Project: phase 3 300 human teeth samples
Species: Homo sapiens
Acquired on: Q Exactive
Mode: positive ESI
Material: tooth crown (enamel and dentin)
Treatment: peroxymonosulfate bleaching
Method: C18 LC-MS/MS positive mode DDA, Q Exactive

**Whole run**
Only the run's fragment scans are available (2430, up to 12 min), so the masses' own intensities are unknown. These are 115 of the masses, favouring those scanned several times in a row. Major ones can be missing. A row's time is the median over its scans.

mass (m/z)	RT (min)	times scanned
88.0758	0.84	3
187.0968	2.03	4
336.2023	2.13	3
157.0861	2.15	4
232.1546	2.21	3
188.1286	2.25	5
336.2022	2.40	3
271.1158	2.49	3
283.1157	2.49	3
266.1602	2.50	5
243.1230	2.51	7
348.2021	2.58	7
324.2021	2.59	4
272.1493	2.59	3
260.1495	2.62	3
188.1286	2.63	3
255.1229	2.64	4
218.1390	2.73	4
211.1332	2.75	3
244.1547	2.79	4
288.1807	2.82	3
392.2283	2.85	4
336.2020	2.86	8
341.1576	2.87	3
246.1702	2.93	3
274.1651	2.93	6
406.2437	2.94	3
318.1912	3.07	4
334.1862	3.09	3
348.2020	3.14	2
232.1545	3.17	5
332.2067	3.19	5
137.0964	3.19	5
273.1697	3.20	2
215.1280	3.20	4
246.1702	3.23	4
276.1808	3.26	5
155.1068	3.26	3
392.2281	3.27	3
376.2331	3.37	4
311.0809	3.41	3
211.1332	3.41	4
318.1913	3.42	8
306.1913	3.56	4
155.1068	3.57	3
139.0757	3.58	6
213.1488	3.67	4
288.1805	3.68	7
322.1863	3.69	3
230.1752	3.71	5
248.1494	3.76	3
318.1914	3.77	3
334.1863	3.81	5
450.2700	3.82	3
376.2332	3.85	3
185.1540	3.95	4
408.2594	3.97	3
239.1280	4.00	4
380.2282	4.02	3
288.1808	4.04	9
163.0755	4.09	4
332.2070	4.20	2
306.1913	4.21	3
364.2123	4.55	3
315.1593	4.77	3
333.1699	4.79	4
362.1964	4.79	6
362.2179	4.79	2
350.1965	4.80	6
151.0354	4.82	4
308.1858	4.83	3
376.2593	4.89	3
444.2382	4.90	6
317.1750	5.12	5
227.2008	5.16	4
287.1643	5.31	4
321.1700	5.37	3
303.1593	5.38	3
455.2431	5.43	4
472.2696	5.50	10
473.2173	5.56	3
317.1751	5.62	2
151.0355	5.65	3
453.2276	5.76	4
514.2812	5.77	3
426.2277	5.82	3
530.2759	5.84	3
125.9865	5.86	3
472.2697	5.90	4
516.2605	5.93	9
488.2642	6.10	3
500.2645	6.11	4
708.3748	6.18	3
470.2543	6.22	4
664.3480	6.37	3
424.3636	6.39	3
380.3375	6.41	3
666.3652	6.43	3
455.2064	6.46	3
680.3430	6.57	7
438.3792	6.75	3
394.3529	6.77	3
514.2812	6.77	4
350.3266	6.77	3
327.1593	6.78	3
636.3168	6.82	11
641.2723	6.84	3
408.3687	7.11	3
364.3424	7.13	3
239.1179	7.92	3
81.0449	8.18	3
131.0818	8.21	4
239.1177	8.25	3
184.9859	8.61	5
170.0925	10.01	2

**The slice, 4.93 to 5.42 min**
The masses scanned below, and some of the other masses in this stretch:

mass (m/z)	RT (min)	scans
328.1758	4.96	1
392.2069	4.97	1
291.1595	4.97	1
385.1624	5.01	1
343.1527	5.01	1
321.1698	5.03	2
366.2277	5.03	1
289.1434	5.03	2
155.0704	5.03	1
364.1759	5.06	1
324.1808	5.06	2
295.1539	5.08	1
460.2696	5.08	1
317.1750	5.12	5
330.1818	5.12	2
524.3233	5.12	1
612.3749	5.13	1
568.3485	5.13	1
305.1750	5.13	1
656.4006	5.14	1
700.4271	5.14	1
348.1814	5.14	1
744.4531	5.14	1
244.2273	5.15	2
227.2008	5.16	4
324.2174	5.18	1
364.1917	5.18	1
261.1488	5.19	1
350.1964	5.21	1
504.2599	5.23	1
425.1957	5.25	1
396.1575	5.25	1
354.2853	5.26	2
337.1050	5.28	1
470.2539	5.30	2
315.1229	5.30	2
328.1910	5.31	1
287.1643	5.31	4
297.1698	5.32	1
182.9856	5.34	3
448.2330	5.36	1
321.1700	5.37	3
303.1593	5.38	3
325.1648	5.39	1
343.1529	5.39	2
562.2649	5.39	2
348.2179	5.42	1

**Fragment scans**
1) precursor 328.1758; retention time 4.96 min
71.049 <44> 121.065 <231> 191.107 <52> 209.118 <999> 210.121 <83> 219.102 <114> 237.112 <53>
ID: C16H26NO6+; most likely C16H22O6 as [M+NH4]+. No structure assigned.

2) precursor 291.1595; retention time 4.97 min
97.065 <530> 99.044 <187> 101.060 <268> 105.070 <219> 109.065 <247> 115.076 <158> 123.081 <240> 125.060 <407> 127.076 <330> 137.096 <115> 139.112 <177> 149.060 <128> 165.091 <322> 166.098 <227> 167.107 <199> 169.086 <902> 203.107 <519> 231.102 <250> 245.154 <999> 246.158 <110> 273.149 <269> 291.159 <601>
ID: Composition C17H23O4+; not identified further.

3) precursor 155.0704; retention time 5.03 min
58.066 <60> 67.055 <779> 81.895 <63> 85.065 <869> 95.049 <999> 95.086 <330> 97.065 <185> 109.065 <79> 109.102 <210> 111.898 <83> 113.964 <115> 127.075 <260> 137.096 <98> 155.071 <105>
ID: Composition C8H11O3+; not identified further.

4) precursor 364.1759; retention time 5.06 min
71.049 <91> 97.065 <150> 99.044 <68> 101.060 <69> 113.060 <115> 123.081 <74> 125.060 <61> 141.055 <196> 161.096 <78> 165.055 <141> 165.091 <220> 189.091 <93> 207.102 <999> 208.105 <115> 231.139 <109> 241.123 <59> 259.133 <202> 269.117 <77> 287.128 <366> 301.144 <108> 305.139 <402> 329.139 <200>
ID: C19H26NO6+; most likely C19H22O6 as [M+NH4]+. No structure assigned.

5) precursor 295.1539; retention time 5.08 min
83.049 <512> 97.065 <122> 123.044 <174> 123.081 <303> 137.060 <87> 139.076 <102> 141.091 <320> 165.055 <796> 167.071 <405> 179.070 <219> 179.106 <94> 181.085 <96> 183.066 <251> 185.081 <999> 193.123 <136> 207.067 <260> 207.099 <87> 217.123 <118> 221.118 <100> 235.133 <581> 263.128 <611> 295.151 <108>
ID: Mass differences fit CH4O to 263.128, C2H4O2 to 235.133. C16H23O5+; most likely C16H22O5 as [M+H]+. No structure assigned.

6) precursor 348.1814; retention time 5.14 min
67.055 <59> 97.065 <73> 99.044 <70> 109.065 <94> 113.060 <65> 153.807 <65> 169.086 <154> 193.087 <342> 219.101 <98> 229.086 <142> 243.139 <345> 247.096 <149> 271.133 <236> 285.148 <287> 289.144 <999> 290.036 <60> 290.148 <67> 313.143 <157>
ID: C19H26NO5+; most likely C19H22O5 as [M+NH4]+. No structure assigned.

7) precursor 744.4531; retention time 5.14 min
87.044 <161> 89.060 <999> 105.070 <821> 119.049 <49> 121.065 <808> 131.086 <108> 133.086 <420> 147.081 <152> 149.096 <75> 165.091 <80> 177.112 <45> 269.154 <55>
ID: C38H66NO13+; most likely C38H62O13 as [M+NH4]+. No structure assigned.

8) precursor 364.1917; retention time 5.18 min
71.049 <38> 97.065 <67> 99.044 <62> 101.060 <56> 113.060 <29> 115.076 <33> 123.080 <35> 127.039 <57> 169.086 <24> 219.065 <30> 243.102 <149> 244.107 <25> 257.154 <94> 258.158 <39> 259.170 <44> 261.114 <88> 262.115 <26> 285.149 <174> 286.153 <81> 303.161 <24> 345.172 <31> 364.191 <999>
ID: Small ions: 127.039 C6H7O3+, 101.060 C5H9O2+, 99.044 C5H7O2+, 97.065 C6H9O+, 71.049 C4H7O+. Tentative formulas, best first: C23H26NO3+ 0.29. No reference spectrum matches.

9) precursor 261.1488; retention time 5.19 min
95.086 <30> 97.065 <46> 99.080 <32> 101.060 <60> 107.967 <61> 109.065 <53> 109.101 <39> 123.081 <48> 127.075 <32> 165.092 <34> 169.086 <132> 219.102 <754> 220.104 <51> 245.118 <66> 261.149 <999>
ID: Mass differences fit C3H6 to 219.102. C16H21O3+; most likely C16H20O3 as [M+H]+. No structure assigned.

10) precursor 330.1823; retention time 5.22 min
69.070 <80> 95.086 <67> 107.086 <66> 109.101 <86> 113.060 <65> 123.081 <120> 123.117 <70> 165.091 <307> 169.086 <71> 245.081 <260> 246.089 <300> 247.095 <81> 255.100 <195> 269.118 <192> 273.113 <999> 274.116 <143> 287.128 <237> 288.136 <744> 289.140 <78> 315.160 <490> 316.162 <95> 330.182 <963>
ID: Reads as metal adduct ion.

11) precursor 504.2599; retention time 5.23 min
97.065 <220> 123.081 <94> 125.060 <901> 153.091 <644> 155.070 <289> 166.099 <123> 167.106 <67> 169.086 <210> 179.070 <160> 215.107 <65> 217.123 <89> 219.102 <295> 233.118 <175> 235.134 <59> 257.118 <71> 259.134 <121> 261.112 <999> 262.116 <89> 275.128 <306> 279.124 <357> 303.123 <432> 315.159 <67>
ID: C27H38NO8+; most likely C27H34O8 as [M+NH4]+. No structure assigned.

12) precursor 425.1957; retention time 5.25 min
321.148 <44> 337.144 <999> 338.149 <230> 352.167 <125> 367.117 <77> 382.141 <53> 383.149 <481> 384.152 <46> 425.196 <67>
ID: Mass differences fit C3H6 to 383.149. Ion formula probably C25H29O6+.

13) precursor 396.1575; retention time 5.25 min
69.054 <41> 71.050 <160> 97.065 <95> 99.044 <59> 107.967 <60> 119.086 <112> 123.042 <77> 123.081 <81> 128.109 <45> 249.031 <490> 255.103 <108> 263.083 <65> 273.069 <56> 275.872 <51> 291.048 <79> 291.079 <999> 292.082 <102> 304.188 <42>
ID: C20H27ClNO5+; most likely C20H23ClO5 as [M+NH4]+. No structure assigned.

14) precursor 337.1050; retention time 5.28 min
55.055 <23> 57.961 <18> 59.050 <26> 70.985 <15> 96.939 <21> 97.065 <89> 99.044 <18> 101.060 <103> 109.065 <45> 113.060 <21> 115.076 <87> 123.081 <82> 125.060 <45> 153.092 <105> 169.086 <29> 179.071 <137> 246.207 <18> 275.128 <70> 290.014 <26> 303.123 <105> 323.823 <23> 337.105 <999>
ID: Ion formula probably C18H18NaO5+. A better scan would help confirm this.
Chance of each structure for C18H18O5 [M+Na]+: [1-(4-methoxyphenyl)-1-oxopropan-2-yl] 2-phenoxyacetate, COc1ccc(C(=O)C(C)OC(=O)COc2ccccc2)cc1, p=12%; 4-[(E)-2-(3,4,5-trimethoxyphenyl)ethenyl]benzoic acid, COc1cc(C=Cc2ccc(C(=O)O)cc2)cc(OC)c1OC, p=4%; O=C(O)CC1COc2cc(OCCOc3ccccc3)ccc21, p=4%; something else, p=80%

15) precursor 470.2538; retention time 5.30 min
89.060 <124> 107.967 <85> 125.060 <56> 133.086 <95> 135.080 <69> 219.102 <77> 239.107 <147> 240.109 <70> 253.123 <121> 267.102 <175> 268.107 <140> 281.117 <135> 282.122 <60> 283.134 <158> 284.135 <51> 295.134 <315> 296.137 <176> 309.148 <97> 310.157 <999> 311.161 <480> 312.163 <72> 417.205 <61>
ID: Ion formula probably C27H36NO6+. The call may need more than this one scan.

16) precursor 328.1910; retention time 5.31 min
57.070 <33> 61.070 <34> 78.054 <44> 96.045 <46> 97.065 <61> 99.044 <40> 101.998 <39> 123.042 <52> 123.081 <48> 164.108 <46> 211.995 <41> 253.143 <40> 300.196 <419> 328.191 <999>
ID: Mass differences fit CO to 300.196. Ion formula probably C20H26NO3+.

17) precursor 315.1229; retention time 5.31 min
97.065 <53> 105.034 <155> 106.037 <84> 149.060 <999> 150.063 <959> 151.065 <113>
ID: Composition C18H19O5+; not identified further. Possibly formed in the source.

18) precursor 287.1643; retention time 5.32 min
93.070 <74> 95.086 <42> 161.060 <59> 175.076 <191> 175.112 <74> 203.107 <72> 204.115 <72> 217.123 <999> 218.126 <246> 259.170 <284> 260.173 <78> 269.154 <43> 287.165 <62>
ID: Composition C18H23O3+; not identified further.

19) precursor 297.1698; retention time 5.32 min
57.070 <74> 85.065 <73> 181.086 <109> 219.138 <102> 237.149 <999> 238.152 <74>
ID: C16H25O5+; most likely C16H24O5 as [M+H]+. No structure assigned.

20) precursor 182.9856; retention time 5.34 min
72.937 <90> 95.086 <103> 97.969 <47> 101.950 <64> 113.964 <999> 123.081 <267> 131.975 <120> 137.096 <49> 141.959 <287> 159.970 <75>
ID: Reads as inorganic or metal-containing ion.

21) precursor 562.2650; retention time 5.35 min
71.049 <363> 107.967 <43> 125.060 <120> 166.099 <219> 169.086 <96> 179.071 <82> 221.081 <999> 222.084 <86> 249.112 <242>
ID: Ion formula probably C29H40NO10+.

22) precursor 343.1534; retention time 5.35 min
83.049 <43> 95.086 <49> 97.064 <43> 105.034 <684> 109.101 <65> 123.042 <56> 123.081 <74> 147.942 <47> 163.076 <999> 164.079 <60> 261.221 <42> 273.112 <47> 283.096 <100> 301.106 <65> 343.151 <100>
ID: Tentatively Di(propylene glycol) dibenzoate, CC(COCC(C)OC(=O)c1ccccc1)OC(=O)c1ccccc1 (C20H22O5, [M+H]+).
Chance of each structure for C20H22O5 [M+H]+: Di(propylene glycol) dibenzoate, CC(COCC(C)OC(=O)c1ccccc1)OC(=O)c1ccccc1, p=57%; 2-(2-benzoyloxypropoxy)propyl benzoate, CC(COC(=O)c1ccccc1)OCC(C)OC(=O)c1ccccc1, p=12%; 3-(3-benzoyloxypropoxy)propyl benzoate, O=C(OCCCOCCCOC(=O)c1ccccc1)c1ccccc1, p=3%; something else, p=28%

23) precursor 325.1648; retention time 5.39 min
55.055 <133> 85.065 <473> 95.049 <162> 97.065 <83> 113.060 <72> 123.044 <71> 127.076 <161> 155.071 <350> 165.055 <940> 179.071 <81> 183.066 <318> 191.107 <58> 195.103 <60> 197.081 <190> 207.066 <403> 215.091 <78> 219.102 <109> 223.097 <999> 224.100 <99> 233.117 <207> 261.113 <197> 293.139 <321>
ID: Mass differences fit CH4O to 293.139. Small ions: 155.071 C8H11O3+, 127.076 C7H11O2+, 95.049 C6H7O+, 85.065 C5H9O+, 55.055 C4H7+. Tentative formulas, best first: C17H25O6+ 0.85. Top candidate: [M+H]+ of C17H24O6. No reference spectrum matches.

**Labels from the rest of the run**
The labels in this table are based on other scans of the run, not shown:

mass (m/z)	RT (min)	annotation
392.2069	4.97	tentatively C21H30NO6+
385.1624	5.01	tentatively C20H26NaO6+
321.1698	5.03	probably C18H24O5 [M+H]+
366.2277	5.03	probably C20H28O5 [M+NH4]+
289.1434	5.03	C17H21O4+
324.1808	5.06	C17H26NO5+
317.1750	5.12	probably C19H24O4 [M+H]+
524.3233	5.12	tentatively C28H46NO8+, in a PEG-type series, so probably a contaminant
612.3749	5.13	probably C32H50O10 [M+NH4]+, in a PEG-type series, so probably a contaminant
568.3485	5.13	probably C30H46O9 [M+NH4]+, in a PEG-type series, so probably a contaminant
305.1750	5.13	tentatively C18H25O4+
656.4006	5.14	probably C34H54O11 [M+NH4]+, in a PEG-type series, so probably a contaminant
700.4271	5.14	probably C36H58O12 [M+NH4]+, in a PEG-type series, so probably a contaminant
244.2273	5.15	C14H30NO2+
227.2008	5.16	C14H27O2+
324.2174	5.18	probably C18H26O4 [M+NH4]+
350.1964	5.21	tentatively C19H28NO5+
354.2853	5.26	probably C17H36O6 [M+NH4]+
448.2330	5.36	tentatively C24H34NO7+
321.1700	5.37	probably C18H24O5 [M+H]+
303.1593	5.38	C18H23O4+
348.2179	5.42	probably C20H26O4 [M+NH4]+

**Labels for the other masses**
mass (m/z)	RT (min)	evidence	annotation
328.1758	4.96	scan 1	probably C16H22O6 [M+NH4]+
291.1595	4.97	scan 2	C17H23O4+
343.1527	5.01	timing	probably [M+Na]+ of the molecule that gives 321.1698 (C18H24O5)
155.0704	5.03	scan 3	C8H11O3+
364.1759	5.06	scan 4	probably C19H22O6 [M+NH4]+
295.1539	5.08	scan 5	probably C16H22O5 [M+H]+
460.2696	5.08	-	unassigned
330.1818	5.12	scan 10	probably a metal adduct ion
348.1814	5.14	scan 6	probably C19H22O5 [M+NH4]+
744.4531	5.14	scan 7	probably C38H62O13 [M+NH4]+, in a PEG-type series, so probably a contaminant
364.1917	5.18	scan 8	unassigned
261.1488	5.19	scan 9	probably C16H20O3 [M+H]+
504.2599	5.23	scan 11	probably C27H34O8 [M+NH4]+
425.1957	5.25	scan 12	tentatively C25H29O6+
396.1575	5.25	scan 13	probably C20H23ClO5 [M+NH4]+
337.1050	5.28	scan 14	tentatively C18H18NaO5+
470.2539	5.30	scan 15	tentatively C27H36NO6+
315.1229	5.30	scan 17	C18H19O5+
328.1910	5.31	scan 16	tentatively C20H26NO3+
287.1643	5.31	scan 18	C18H23O3+
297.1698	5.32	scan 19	probably C16H24O5 [M+H]+
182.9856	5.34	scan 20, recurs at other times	probably an inorganic or metal-containing ion (perhaps background, or a peak's tail)
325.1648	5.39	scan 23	unassigned
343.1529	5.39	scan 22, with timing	tentatively Di(propylene glycol) dibenzoate, C20H22O5 [M+H]+, usually a lab contaminant, though it may just be [M+Na]+ of the molecule that gives 321.1700 (C18H24O5)
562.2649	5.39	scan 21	tentatively C29H40NO10+

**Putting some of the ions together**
- At 5.03 min, 2 masses probably come from one molecule, C18H24O5: 321.1698 [M+H]+ and 343.1527 [M+Na]+.